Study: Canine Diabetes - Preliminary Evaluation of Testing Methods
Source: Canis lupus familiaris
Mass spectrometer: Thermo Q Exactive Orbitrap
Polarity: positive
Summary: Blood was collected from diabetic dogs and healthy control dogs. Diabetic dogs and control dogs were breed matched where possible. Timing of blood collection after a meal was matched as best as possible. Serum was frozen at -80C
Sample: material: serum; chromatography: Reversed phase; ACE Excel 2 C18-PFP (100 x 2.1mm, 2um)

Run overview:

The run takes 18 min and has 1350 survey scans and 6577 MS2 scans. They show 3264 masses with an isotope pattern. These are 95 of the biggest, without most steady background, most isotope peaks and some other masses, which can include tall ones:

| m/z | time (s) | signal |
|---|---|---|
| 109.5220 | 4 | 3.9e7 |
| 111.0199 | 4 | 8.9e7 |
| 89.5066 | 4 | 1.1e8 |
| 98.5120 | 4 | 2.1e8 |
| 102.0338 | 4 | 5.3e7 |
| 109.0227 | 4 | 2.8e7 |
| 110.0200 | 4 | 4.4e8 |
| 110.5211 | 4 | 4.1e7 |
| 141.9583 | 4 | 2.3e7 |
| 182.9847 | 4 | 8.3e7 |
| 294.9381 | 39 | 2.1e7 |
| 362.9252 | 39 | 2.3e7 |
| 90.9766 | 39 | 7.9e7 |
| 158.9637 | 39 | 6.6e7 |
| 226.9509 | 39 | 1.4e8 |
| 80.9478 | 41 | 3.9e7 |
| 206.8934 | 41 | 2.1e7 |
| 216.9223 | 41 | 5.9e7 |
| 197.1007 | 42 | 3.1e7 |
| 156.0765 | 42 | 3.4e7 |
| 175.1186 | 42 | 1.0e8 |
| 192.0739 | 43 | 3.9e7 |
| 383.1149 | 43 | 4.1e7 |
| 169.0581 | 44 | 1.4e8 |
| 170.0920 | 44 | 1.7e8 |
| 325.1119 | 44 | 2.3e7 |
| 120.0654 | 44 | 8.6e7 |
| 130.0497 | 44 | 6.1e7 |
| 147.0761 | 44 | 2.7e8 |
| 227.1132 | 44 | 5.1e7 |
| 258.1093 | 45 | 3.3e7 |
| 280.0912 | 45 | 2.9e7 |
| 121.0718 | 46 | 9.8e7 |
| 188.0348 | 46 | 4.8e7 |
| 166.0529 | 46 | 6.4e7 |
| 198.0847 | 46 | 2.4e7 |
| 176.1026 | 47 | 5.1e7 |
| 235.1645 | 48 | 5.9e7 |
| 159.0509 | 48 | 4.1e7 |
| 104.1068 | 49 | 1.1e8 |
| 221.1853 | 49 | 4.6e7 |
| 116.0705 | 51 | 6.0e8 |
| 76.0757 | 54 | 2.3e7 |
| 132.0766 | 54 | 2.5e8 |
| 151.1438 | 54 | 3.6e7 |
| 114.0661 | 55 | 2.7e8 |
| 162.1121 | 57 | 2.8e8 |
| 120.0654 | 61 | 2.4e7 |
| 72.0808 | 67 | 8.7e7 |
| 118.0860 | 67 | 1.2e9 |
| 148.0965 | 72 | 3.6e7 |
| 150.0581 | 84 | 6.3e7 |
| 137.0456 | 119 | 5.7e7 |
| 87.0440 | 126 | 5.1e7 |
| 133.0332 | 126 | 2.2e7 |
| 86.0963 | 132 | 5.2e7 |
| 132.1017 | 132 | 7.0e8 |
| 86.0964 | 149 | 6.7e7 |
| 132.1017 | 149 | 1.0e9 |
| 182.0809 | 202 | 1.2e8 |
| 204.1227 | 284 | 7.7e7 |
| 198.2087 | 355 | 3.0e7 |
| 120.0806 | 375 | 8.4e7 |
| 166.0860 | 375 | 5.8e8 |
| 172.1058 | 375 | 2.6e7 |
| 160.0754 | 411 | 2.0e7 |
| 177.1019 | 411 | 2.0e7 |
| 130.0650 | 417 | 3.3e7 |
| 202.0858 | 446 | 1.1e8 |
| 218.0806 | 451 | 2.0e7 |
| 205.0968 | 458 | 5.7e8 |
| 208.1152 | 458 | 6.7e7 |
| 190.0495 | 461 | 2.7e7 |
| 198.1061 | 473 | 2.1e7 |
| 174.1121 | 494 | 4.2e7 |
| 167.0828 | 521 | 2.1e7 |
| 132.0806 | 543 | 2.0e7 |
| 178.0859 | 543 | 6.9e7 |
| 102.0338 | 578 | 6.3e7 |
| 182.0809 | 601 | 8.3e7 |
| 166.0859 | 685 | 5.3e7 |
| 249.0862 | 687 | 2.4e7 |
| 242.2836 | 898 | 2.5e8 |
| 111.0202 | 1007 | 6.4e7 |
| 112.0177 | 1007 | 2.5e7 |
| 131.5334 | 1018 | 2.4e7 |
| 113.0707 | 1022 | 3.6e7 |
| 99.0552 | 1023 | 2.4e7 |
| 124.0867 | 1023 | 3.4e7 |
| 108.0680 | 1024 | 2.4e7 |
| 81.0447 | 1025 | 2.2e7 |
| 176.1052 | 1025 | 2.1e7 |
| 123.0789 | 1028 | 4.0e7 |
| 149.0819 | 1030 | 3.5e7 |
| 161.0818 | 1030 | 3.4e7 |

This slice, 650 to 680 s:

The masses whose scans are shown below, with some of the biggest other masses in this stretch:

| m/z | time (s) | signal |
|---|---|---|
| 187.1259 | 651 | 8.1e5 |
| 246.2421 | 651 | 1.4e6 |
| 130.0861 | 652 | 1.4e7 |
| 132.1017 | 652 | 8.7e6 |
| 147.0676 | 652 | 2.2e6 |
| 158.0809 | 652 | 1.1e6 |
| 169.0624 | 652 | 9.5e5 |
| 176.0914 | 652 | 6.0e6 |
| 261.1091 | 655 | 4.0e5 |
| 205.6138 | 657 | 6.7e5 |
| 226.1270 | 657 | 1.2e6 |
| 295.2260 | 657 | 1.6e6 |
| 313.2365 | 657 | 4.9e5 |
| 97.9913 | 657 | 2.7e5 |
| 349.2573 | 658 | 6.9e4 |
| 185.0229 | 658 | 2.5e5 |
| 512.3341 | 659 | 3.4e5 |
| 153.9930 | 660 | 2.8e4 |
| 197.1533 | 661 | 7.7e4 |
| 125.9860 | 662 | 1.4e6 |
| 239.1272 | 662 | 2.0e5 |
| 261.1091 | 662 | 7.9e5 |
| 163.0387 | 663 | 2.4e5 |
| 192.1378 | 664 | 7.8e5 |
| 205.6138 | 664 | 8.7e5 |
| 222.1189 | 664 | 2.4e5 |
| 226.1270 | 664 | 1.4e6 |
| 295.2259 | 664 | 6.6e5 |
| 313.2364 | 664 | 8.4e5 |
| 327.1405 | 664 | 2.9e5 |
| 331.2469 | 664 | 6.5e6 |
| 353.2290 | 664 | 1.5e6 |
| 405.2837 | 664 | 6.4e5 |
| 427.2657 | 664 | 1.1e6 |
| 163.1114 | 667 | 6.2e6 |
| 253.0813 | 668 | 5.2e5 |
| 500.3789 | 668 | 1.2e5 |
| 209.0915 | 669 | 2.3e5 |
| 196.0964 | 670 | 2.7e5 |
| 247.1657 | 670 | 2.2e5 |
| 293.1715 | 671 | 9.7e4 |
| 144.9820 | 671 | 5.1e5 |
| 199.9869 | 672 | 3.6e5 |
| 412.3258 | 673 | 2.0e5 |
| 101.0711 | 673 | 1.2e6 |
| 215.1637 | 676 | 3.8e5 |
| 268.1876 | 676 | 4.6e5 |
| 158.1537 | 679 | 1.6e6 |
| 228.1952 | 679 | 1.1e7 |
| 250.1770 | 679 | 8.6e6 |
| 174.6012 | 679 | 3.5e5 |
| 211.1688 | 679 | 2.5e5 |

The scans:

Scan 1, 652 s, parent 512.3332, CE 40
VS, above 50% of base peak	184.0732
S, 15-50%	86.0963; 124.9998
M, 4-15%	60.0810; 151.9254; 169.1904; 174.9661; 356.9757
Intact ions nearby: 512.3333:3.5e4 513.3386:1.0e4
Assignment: C24H51NO8P+; most likely C24H50NO8P as [M+H]+. No structure assigned. Confidence 0.82. Class: Glycerophospholipids.
Structure candidates for C24H51NO8P [M]+, most likely first:
5% CCCCCCCCCCCCCCCC(=O)OC(COO)COP(=O)(O)OCC[N+](C)(C)C
95% not listed
Peak formulas, by exact mass:
184.0732: C5H15NO4P+
124.9998: C2H6O4P+
86.0963: C5H12N+
60.0810: C3H10N+

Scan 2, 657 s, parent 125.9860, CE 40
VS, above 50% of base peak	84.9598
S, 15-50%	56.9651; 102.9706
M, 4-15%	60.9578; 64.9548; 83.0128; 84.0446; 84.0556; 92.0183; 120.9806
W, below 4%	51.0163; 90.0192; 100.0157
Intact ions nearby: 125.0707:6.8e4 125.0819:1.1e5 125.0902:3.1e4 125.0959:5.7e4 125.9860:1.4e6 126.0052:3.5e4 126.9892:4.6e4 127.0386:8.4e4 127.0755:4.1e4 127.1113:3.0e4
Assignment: Probably not a sample metabolite as such: calcium adduct ion, CaC3H4NO2+. Confidence 0.65.

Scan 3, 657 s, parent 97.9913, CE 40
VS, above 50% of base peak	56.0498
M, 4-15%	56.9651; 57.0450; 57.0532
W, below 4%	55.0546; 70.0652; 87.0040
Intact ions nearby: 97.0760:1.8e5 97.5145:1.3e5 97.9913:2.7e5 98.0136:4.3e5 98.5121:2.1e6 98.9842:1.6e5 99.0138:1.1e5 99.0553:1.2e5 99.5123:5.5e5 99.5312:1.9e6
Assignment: Unknown. The spectrum may be mixed.

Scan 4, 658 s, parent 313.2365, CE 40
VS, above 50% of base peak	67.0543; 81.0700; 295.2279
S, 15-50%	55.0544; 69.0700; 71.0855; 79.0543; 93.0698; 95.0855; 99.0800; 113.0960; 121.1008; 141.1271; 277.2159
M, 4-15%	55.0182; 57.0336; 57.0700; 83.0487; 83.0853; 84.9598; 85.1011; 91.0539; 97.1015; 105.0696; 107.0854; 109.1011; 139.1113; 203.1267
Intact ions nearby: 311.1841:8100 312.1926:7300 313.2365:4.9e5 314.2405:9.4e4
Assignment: Composition C18H33O4+; not identified further. Confidence 1.00.
Structure candidates for C18H32O4 [M+H]+, most likely first:
8% CCCCCC(=O)CCCC(=O)CCCCCCCC(=O)O (in silico)
92% not listed
Peak formulas, by exact mass:
277.2159: C18H29O2+ (loss of 2 H2O)
141.1271: C9H17O+ (loss of C9H16O3)
139.1113: C9H15O+ (loss of C9H18O3)
121.1008: C9H13+ (loss of C9H20O4)
113.0960: C7H13O+
109.1011: C8H13+
107.0854: C8H11+
105.0696: C8H9+
99.0800: C6H11O+
97.1015: C7H13+
95.0855: C7H11+
93.0698: C7H9+
91.0539: C7H7+
85.1011: C6H13+
83.0853: C6H11+
83.0487: C5H7O+
81.0700: C6H9+
79.0543: C6H7+
71.0855: C5H11+
69.0700: C5H9+
67.0543: C5H7+
57.0700: C4H9+
57.0336: C3H5O+
55.0544: C4H7+
55.0182: C3H3O+

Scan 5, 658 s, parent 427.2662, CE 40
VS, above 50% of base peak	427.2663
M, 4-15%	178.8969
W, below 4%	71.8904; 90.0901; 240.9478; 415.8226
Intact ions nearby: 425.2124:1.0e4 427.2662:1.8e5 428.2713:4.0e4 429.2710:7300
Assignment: Composition C21H40NaO7+; not identified further. This ion alone may not settle the call.

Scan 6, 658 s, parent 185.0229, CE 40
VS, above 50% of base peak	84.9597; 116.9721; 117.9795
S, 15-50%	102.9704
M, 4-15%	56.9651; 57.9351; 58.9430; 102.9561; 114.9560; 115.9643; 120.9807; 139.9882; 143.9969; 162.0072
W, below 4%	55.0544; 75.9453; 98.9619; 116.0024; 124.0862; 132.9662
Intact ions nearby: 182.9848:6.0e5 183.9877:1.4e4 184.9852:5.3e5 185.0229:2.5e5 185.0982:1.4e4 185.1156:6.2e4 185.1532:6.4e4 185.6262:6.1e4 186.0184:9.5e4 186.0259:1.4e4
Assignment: Likely inorganic or metal-containing ion. Confidence 0.80. The spectrum may be mixed.

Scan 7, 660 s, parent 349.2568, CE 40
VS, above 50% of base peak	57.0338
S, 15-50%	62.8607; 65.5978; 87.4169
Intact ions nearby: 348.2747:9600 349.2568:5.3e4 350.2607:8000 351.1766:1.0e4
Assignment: Tentative composition C18H37O6+. This ion alone may not settle the call. Much of the strong signal is not assigned to this ion.

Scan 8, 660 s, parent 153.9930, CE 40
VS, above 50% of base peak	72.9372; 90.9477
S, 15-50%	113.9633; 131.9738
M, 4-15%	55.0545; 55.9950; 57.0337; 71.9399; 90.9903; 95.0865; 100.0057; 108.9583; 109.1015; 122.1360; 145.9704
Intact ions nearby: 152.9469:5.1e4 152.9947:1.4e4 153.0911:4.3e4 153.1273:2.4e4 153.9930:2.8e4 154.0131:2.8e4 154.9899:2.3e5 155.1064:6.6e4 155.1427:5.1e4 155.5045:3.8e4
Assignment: Likely inorganic or metal-containing ion. Confidence 0.80. The spectrum may be mixed.

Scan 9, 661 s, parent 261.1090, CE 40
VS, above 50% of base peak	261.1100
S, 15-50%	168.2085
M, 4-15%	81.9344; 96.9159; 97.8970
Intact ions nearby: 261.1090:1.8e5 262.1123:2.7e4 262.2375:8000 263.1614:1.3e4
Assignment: Tentative composition C13H18NaO4+. This ion alone may not settle the call.

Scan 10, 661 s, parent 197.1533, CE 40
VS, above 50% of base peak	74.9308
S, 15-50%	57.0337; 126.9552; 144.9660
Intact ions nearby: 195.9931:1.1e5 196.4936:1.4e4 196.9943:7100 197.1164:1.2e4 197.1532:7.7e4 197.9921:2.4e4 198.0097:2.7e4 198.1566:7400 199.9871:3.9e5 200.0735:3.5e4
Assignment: Tentative composition C12H21O2+. A better scan would help confirm this. Much of the strong signal is not assigned to this ion.

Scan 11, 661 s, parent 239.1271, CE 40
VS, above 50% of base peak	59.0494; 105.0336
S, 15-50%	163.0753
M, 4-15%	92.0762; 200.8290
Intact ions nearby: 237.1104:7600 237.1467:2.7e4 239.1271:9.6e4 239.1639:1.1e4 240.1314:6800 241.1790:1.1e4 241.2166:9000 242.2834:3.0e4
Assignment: Tentative composition C13H19O4+. Confidence 0.77. Class: Benzene and substituted derivatives.
Peak formulas, by exact mass:
163.0753: C10H11O2+ (loss of C3H8O2)
105.0336: C7H5O+ (loss of C6H14O3)
59.0494: C3H7O+ (loss of C10H12O3)

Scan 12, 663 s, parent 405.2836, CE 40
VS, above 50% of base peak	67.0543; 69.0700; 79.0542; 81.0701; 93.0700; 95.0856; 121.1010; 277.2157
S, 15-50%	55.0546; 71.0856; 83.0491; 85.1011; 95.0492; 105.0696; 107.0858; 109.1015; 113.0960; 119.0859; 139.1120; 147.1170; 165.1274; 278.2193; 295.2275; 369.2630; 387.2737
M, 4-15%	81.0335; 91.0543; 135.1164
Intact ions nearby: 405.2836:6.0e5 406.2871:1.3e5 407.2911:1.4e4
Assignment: C21H41O7+; most likely C21H40O7 as [M+H]+. No structure assigned. Confidence 0.98. Class: Fatty Acyls.
Peak formulas, by exact mass:
387.2737: C21H39O6+ (loss of H2O)
369.2630: C21H37O5+ (loss of 2 H2O)
295.2275: C18H31O3+
277.2157: C18H29O2+
165.1274: C11H17O+
147.1170: C11H15+
139.1120: C9H15O+
135.1164: C10H15+
121.1010: C9H13+
119.0859: C9H11+
113.0960: C7H13O+
109.1015: C8H13+
107.0858: C8H11+
105.0696: C8H9+
95.0856: C7H11+
95.0492: C6H7O+
93.0700: C7H9+
91.0543: C7H7+
85.1011: C6H13+
83.0491: C5H7O+
81.0701: C6H9+
81.0335: C5H5O+
79.0542: C6H7+
71.0856: C5H11+
69.0700: C5H9+
67.0543: C5H7+
55.0546: C4H7+

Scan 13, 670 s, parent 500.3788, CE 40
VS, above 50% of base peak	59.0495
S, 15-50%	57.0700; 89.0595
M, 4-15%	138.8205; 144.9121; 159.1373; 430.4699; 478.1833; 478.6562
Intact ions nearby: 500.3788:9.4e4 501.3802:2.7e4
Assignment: [M+NH4]+ of C24H50O9; best candidate, uncertain: PPG (8), CC(O)COC(C)COC(C)COC(C)COC(C)COC(C)COC(C)COC(C)CO. This spectrum alone may not be enough to confirm it. Confidence 0.54.
Structure candidates for C24H50O9 [M+NH4]+, most likely first:
54% PPG (8), CC(O)COC(C)COC(C)COC(C)COC(C)COC(C)COC(C)COC(C)CO
46% not listed
Peak formulas, by exact mass:
159.1373: C9H19O2+
89.0595: C4H9O2+
59.0495: C3H7O+
57.0700: C4H9+

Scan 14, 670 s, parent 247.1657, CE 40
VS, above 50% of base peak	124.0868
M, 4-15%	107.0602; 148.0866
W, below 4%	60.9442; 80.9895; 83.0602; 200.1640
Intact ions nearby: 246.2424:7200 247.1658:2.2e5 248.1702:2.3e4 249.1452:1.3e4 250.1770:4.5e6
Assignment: Tentative composition C12H19N6+. Confidence 0.74.
Peak formulas, by exact mass:
148.0866: C8H10N3+ (loss of C4H9N3)
124.0868: C6H10N3+ (loss of C6H9N3)
107.0602: C6H7N2+ (loss of C6H12N4)

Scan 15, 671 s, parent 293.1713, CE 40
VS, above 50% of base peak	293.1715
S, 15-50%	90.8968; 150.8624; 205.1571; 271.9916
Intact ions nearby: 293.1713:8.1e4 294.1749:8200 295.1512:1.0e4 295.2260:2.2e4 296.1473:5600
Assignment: Tentative composition C15H26NaO4+.

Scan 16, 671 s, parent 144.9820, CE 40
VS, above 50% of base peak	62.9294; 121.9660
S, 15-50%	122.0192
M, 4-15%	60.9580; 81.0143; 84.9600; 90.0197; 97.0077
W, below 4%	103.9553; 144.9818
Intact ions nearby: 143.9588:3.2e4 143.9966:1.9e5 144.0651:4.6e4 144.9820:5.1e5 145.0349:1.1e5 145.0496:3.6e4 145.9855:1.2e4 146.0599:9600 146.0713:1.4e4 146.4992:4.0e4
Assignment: Likely inorganic or metal-containing ion. Confidence 0.80.

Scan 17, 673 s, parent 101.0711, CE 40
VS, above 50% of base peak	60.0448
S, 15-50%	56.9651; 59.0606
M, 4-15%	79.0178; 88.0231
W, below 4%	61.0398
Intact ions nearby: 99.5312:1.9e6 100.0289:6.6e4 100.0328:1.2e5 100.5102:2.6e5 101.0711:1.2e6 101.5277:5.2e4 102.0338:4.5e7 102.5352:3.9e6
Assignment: Tentative composition C4H9N2O+. Confidence 0.88.
Peak formulas, by exact mass:
60.0448: C2H6NO+ (loss of C2H3N)
59.0606: C2H7N2+ (loss of C2H2O)

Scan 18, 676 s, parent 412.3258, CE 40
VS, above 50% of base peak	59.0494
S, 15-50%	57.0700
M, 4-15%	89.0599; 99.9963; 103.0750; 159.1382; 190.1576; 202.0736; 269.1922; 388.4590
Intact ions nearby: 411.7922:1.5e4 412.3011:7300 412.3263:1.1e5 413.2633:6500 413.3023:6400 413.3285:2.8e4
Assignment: No annotation.

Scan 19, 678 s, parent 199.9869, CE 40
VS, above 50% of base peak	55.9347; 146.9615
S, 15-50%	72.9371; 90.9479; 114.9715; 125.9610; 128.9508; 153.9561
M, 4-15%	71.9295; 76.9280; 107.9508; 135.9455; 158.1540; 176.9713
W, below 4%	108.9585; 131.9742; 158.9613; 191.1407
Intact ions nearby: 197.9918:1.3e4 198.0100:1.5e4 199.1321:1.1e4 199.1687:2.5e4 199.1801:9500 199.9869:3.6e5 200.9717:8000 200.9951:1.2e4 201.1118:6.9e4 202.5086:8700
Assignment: Likely inorganic or metal-containing ion. Confidence 0.80.

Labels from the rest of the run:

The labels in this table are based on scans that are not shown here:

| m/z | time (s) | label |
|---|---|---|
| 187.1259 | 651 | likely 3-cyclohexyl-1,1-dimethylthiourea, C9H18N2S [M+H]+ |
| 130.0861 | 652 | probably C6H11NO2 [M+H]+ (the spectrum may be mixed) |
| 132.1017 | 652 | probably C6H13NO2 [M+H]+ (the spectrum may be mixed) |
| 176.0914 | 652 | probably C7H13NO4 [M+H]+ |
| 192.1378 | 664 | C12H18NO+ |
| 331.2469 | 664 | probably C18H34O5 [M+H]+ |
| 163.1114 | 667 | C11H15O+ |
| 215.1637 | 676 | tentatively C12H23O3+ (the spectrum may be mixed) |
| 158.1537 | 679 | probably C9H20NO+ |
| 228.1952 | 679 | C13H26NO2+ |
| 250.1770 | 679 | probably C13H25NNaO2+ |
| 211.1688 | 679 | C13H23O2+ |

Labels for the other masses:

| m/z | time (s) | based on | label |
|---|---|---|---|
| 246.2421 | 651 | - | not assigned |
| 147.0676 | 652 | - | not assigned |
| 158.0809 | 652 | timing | probably [M+H-H2O]+ of the molecule that gives 176.0914 (C7H13NO4) |
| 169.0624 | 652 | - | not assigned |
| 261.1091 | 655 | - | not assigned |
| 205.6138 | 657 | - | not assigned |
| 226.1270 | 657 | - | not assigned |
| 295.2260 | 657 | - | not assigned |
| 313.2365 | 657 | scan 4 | C18H33O4+ |
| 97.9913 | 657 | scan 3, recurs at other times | not assigned (perhaps background, or a peak's tail) |
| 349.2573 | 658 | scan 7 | tentatively C18H37O6+ (the spectrum may be mixed) |
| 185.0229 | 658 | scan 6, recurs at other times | probably an inorganic or metal-containing ion (perhaps background, or a peak's tail) |
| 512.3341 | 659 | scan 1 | probably C24H50NO8P [M+H]+ |
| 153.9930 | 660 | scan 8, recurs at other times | probably an inorganic or metal-containing ion (perhaps background, or a peak's tail) |
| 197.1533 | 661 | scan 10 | tentatively C12H21O2+ (the spectrum may be mixed) |
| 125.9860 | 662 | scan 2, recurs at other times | probably a calcium adduct ion (perhaps background, or a peak's tail) |
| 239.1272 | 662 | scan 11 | tentatively C13H19O4+ |
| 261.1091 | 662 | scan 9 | tentatively C13H18NaO4+ |
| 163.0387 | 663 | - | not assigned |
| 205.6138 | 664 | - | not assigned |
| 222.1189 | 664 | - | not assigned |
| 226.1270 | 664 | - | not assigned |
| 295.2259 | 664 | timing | probably [M+H-2H2O]+ of the molecule that gives 331.2469 (C18H34O5) |
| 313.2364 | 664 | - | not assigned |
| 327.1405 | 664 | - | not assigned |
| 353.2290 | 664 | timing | probably [M+Na]+ of the molecule that gives 331.2469 (C18H34O5) |
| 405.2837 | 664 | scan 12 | probably C21H40O7 [M+H]+ |
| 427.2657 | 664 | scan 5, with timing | probably [M+Na]+ of the molecule that gives 405.2837 (C21H40O7) |
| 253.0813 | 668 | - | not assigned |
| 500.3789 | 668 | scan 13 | tentatively PPG (8), C24H50O9 [M+NH4]+, usually a lab contaminant |
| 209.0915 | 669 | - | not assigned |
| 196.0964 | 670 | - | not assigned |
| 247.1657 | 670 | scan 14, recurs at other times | tentatively C12H19N6+ (perhaps background, or a peak's tail) |
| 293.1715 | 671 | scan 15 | tentatively C15H26NaO4+ |
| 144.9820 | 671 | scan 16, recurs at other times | probably an inorganic or metal-containing ion (perhaps background, or a peak's tail) |
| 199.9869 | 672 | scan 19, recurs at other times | probably an inorganic or metal-containing ion (perhaps background, or a peak's tail) |
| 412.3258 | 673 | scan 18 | not assigned |
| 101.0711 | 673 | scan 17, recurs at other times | tentatively C4H9N2O+ (perhaps background, or a peak's tail) |
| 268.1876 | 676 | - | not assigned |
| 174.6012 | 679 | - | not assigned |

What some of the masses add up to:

- At 652 s, 2 masses probably come from one molecule, C7H13NO4: 176.0914 [M+H]+ and 158.0809 [M+H-H2O]+.
- At 664 s, 2 masses probably come from one molecule, C21H40O7: 405.2837 [M+H]+ and 427.2657 [M+Na]+.
- At 664 s, 3 masses probably come from one molecule, C18H34O5: 331.2469 [M+H]+, 353.2290 [M+Na]+ and 295.2259 [M+H-2H2O]+.